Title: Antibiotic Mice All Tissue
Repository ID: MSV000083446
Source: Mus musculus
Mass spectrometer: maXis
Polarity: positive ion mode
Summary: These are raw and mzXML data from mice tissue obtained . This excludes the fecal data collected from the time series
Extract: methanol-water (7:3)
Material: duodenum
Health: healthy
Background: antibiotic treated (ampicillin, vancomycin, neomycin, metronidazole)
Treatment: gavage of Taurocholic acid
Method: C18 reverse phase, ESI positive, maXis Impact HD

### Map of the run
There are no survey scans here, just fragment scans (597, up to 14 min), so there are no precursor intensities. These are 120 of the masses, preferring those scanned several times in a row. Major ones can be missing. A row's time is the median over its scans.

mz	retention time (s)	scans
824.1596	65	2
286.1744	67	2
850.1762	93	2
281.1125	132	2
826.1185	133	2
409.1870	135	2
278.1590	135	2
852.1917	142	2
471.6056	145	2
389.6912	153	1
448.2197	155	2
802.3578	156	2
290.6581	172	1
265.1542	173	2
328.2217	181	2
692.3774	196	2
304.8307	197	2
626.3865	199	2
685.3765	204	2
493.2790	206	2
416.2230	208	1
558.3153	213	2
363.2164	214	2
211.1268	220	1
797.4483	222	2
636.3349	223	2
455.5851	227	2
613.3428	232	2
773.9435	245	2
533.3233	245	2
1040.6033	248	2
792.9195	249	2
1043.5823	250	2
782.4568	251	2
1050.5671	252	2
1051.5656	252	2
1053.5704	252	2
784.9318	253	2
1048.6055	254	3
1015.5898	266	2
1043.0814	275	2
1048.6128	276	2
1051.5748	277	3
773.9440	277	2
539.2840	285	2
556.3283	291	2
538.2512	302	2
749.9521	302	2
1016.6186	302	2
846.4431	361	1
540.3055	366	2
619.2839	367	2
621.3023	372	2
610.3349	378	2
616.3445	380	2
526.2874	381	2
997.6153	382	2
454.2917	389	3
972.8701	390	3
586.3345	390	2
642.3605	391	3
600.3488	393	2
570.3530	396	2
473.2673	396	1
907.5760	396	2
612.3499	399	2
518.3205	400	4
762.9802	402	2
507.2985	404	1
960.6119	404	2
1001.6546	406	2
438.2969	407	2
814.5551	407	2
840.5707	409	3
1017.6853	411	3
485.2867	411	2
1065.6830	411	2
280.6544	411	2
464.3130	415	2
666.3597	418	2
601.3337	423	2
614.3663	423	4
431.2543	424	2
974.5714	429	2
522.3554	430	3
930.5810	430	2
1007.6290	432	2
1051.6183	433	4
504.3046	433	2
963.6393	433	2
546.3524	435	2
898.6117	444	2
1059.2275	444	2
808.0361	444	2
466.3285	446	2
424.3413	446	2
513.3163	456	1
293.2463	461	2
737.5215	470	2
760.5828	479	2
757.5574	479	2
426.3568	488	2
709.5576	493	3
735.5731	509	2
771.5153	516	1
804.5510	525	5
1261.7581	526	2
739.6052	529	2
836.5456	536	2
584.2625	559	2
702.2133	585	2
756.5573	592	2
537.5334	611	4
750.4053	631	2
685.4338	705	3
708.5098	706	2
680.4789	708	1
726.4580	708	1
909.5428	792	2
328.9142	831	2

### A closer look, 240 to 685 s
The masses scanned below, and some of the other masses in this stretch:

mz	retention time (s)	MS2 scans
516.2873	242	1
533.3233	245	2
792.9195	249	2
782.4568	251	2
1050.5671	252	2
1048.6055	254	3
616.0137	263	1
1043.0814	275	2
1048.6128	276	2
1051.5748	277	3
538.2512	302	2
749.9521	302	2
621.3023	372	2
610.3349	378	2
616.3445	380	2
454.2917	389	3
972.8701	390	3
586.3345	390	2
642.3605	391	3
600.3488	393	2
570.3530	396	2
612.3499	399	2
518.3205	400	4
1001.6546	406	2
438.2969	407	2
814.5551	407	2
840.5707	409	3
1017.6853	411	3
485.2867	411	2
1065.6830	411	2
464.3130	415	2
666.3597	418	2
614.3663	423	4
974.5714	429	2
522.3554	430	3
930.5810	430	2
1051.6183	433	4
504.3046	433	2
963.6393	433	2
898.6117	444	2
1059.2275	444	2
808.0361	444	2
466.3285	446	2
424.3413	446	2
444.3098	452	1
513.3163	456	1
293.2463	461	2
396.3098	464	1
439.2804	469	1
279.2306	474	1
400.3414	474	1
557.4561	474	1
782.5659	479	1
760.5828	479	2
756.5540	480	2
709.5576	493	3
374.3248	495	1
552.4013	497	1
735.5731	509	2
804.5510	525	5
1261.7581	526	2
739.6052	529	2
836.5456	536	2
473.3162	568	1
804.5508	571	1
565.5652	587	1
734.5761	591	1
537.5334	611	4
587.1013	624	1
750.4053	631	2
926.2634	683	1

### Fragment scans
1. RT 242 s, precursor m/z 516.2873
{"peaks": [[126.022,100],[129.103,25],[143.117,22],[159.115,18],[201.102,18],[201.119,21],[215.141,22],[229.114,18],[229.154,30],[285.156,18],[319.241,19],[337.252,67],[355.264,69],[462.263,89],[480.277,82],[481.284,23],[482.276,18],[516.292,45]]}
No confident match or formula.

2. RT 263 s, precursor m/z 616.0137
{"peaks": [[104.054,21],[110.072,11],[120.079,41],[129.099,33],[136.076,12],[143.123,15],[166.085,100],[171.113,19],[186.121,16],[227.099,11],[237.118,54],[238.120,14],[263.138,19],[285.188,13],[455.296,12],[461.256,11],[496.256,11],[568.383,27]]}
By mass alone: 136.076 C8H10NO+.

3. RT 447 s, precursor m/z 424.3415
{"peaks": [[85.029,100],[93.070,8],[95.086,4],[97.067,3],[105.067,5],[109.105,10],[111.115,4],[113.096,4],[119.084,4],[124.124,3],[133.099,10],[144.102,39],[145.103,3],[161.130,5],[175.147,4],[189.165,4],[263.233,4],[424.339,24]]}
The ion is C25H46NO4+. This scan alone may not settle the call. (p = 0.97).
Annotated peaks:
- m/z 85.029 C4H5O2+
- m/z 93.070 C7H9+
- m/z 144.102 C7H14NO2+
- m/z 175.147 C13H19+
- m/z 424.339 C25H46NO4+ (precursor)

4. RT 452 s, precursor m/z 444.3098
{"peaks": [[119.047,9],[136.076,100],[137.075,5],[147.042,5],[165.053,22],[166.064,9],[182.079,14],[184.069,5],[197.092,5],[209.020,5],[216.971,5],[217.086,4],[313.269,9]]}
Likely formula C27H41NO4 ([M+H]+, ion C27H42NO4+). This scan alone may not settle the call. (p = 0.91).
Annotated peaks:
- m/z 136.076 C8H10NO+
- m/z 217.086 C13H13O3+

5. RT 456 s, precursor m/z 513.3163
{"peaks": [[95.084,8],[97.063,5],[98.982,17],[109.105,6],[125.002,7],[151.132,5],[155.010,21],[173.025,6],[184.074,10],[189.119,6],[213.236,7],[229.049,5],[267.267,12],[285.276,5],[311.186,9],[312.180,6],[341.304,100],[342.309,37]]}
Likely the lipid LPG 18:0 (C24H49O9P, [M+H]+). This scan alone may not settle the call. (p = 0.70).
Annotated peaks:
- m/z 155.010 C3H8O5P+
- m/z 267.267 C18H35O+
- m/z 341.304 C21H41O3+

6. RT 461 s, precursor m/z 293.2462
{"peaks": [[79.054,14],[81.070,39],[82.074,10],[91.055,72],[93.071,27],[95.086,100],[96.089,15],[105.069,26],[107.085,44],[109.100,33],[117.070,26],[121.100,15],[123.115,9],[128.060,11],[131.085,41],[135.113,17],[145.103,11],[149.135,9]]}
Likely formula C19H32O2 ([M+H]+, ion C19H33O2+). (p = 0.80).
Annotated peaks:
- m/z 79.054 C6H7+
- m/z 81.070 C6H9+
- m/z 91.055 C7H7+
- m/z 95.086 C7H11+
- m/z 105.069 C8H9+
- m/z 107.085 C8H11+
- m/z 109.100 C8H13+
- m/z 117.070 C9H9+
- m/z 121.100 C9H13+
- m/z 131.085 C10H11+

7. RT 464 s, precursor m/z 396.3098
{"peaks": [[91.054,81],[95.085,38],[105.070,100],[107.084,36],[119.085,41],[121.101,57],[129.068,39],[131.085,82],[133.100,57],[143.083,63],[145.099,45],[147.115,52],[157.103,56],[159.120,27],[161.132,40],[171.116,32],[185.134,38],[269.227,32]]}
Tentatively the lipid MG 20:4 (C23H38O4, [M+NH4]+).

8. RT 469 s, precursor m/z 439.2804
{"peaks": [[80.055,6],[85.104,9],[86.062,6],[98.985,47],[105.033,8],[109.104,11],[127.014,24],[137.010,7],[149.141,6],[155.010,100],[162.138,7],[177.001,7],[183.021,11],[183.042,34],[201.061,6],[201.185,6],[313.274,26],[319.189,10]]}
Tentatively CCCCCCCCCCCCCCCC(=O)OCC(O)COP(=O)(O)OCC or a related isomer (C21H43O7P, [M+H]+). (p = 0.68). Class: Glycerophospholipids.
Annotated peaks:
- m/z 98.985 H4O4P+
- m/z 105.033 C7H5O+
- m/z 127.014 C2H8O4P+
- m/z 155.010 C3H8O5P+
- m/z 183.042 C5H12O5P+
- m/z 201.185 C12H25O2+
- m/z 313.274 C19H37O3+

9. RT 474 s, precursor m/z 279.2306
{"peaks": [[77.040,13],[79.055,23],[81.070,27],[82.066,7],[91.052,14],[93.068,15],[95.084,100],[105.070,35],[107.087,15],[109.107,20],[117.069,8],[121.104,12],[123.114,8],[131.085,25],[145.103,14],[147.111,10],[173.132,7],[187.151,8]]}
The ion is C18H31O2+. This scan alone may not settle the call. (p = 0.98).
Annotated peaks:
- m/z 79.055 C6H7+
- m/z 81.070 C6H9+
- m/z 95.084 C7H11+
- m/z 105.070 C8H9+
- m/z 117.069 C9H9+
- m/z 131.085 C10H11+

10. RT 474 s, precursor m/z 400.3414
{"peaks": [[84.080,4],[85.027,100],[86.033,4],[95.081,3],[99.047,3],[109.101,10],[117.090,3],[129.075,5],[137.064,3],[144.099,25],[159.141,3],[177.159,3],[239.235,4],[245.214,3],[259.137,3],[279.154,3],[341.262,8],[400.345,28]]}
The ion is C23H46NO4+. This scan alone may not settle the call. (p = 0.98).
Annotated peaks:
- m/z 85.027 C4H5O2+
- m/z 109.101 C8H13+
- m/z 400.345 C23H46NO4+ (precursor)

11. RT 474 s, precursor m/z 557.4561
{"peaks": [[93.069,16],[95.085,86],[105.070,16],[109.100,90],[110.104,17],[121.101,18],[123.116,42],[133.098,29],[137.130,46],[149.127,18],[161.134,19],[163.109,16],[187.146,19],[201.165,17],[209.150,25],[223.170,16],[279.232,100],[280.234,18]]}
The ion is C36H61O4+. This scan alone may not settle the call. Much of the strong signal is not assigned to this ion.

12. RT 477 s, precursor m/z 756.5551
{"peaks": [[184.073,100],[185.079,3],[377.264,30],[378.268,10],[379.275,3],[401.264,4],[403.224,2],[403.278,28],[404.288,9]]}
Lipid: PC 34:3 (C42H78NO8P, [M+H]+).
Annotated peaks:
- m/z 184.073 C5H15NO4P+
- m/z 401.264 C18H42O7P+

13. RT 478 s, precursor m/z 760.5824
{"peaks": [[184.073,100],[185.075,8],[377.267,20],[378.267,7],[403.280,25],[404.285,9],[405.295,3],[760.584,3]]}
Fragments are those of a phosphatidylcholine. Mass fits PC 34:1, C42H82NO8P, as [M+H]+.
Annotated peaks:
- m/z 184.073 C5H15NO4P+
- m/z 377.267 C23H37O4+
- m/z 760.584 C42H83NO8P+ (precursor)

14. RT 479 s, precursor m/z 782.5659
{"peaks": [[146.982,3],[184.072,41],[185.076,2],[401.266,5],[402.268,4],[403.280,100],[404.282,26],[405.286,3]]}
Appears at about the same time as scan 13, and together they fit one molecule, C42H82NO8P, as [M+H]+ there and [M+Na]+ here. Likely the lipid PC 34:1 (C42H82NO8P, [M+Na]+). This ion alone may not settle the call. (p = 0.88).
Annotated peaks:
- m/z 403.280 C23H40NaO4+

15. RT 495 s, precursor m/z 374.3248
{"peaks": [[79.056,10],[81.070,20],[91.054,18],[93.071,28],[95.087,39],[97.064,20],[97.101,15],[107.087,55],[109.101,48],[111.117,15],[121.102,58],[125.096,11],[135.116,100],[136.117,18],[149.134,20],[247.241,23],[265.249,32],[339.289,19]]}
Likely the lipid MG 18:1 (C21H40O4, [M+NH4]+). (p = 0.81).
Annotated peaks:
- m/z 81.070 C6H9+
- m/z 91.054 C7H7+
- m/z 97.064 C6H9O+
- m/z 97.101 C7H13+
- m/z 109.101 C8H13+
- m/z 111.117 C8H15+
- m/z 121.102 C9H13+
- m/z 125.096 C8H13O+
- m/z 135.116 C10H15+
- m/z 247.241 C18H31+
- m/z 339.289 C21H39O3+ (H2O + NH3 lost)

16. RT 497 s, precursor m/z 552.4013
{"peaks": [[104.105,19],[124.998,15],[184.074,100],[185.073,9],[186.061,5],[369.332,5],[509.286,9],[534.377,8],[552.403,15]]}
Likely formula C28H58NO7P ([M+H]+, ion C28H59NO7P+). (p = 0.93) Class: Glycerophospholipids. This scan alone may not settle the call.

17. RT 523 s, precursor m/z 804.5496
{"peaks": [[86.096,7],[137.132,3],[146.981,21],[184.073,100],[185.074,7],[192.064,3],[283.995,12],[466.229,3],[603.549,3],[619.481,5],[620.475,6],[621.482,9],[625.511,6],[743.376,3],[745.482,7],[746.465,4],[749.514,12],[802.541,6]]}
Likely the lipid PC 38:7 (C46H78NO8P, [M+H]+). (p = 0.88).
Annotated peaks:
- m/z 86.096 C5H12N+
- m/z 184.073 C5H15NO4P+
- m/z 283.995 C10H7NO7P+
- m/z 621.482 C34H70O7P+
- m/z 749.514 C46H72NO5P+•

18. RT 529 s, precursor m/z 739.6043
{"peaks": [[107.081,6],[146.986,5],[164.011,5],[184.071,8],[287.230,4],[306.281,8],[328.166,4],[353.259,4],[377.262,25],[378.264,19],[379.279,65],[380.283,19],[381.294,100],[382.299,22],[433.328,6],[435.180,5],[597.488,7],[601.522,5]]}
Tentative composition C42H84NaO8+. This scan alone may not settle the call. Much of the strong signal is not assigned to this ion.

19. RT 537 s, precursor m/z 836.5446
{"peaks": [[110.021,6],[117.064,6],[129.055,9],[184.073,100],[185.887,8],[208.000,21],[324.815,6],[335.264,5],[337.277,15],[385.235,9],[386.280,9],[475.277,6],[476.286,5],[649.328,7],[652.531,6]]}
Likely the lipid PS 40:6 (C46H78NO10P, [M+H]+). This scan alone may not settle the call. (p = 0.89).
Annotated peaks:
- m/z 129.055 C6H9O3+
- m/z 184.073 C5H15NO4P+
- m/z 208.000 C5H7NO6P+
- m/z 337.277 C24H35N+•
- m/z 386.280 C21H41NO3P+

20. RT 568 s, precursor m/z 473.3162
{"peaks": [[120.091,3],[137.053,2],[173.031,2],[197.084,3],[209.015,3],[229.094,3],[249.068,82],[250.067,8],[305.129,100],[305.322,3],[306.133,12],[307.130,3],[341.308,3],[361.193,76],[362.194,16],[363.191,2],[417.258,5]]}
Likely formula C29H45O3P ([M+H]+, ion C29H46O3P+).

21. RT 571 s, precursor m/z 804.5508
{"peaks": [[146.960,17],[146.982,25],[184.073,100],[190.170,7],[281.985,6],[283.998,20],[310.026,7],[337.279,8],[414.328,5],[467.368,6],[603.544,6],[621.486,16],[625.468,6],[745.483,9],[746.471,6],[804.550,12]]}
Likely formula C46H78NO8P ([M+H]+, ion C46H79NO8P+). (p = 0.76). Class: Glycerophospholipids.
Annotated peaks:
- m/z 184.073 C5H15NO4P+
- m/z 310.026 C16H9NO4P+
- m/z 746.471 C42H69NO8P+ (C4H10 lost)
- m/z 804.550 C46H79NO8P+ (precursor)

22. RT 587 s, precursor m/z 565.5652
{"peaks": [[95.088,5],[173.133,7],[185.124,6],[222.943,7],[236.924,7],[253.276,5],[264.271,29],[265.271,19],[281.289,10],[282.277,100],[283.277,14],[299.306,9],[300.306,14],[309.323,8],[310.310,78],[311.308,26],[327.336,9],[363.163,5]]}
Tentatively N-[2-(hexadecanoylamino)ethyl]octadecanamide, CCCCCCCCCCCCCCCCCC(=O)NCCNC(=O)CCCCCCCCCCCCCCC or a related isomer (C36H72N2O2, [M+H]+). This scan alone may not settle the call. (p = 0.61).
Annotated peaks:
- m/z 173.133 C13H17+
- m/z 282.277 C18H36NO+
- m/z 299.306 C18H39N2O+
- m/z 310.310 C20H40NO+
- m/z 327.336 C20H43N2O+

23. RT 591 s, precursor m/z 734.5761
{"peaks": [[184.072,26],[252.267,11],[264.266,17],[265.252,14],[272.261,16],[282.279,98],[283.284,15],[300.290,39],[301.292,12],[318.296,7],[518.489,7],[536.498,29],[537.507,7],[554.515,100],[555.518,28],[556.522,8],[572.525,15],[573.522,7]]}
The ion is C40H80NO10+.

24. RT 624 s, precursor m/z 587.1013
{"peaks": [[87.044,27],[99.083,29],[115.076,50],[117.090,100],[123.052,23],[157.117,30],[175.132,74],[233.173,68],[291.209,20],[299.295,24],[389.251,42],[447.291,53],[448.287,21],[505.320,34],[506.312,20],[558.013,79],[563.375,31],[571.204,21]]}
By mass alone: 117.090 C6H13O2+, 115.076 C6H11O2+, 87.044 C4H7O2+.

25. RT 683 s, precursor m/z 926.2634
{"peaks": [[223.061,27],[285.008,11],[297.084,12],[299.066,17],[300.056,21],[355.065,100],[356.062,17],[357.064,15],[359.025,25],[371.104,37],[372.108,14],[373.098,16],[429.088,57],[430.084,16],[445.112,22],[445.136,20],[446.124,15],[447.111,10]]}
Likely siloxane background ion. (p = 0.95)

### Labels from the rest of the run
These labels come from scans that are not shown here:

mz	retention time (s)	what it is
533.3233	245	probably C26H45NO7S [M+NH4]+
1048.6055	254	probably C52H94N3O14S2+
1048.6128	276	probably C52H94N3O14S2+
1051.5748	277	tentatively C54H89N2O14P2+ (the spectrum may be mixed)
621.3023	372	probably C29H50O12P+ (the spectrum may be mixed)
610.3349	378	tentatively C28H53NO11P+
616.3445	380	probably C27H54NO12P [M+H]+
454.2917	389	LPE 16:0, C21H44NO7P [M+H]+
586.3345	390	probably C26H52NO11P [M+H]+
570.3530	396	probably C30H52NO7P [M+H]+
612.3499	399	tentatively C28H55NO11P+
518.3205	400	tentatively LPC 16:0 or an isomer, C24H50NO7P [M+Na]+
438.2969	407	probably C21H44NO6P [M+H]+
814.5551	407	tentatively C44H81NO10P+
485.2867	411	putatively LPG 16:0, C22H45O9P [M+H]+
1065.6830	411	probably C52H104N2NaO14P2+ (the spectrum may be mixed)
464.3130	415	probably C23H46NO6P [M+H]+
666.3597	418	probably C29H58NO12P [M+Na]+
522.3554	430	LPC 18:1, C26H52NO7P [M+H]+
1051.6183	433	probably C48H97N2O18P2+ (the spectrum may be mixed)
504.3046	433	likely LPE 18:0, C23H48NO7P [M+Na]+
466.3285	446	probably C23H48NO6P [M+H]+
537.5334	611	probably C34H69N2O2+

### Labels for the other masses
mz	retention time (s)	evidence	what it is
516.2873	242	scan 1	unlabelled
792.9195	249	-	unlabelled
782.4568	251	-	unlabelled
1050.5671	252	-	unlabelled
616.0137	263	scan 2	unlabelled
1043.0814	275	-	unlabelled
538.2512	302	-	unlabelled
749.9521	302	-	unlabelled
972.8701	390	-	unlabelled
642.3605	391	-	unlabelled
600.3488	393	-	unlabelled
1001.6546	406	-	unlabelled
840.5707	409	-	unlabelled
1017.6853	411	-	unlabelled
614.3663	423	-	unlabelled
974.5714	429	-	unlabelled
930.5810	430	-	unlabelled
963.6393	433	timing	probably [2M+H]+ of the molecule that gives 504.3046 (likely LPE 18:0)
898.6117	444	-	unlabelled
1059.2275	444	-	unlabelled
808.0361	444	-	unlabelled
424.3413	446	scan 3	probably C25H46NO4+
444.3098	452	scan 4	probably C27H41NO4 [M+H]+
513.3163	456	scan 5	likely LPG 18:0, C24H49O9P [M+H]+
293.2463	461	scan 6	probably C19H32O2 [M+H]+
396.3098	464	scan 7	tentatively MG 20:4, C23H38O4 [M+NH4]+
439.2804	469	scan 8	tentatively CCCCCCCCCCCCCCCC(=O)OCC(O)COP(=O)(O)OCC or an isomer, C21H43O7P [M+H]+
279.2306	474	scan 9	probably C18H31O2+
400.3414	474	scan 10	probably C23H46NO4+
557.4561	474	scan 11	probably C36H61O4+ (the spectrum may be mixed)
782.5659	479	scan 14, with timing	probably [M+Na]+ of the molecule that gives 760.5828 (PC 34:1)
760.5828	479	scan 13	PC 34:1, C42H82NO8P [M+H]+
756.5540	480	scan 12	PC 34:3, C42H78NO8P [M+H]+
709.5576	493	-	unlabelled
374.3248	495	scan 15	likely MG 18:1, C21H40O4 [M+NH4]+
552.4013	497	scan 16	probably C28H58NO7P [M+H]+
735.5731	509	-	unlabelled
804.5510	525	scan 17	likely PC 38:7, C46H78NO8P [M+H]+
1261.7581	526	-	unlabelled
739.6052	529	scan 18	tentatively C42H84NaO8+ (the spectrum may be mixed)
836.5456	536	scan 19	likely PS 40:6, C46H78NO10P [M+H]+
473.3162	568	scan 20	probably C29H45O3P [M+H]+
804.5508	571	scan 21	probably C46H78NO8P [M+H]+
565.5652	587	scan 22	tentatively N-[2-(hexadecanoylamino)ethyl]octadecanamide or an isomer, C36H72N2O2 [M+H]+, usually a lab contaminant
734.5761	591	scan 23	probably C40H80NO10+
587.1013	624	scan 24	unlabelled
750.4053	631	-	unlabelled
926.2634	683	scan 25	probably a siloxane background ion

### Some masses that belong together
- At 433 s, 2 masses probably come from one molecule, likely LPE 18:0 (C23H48NO7P): 504.3046 [M+Na]+ and 963.6393 [2M+H]+.
- At 479 s, 2 masses probably come from one molecule, PC 34:1 (C42H82NO8P): 760.5828 [M+H]+ and 782.5659 [M+Na]+.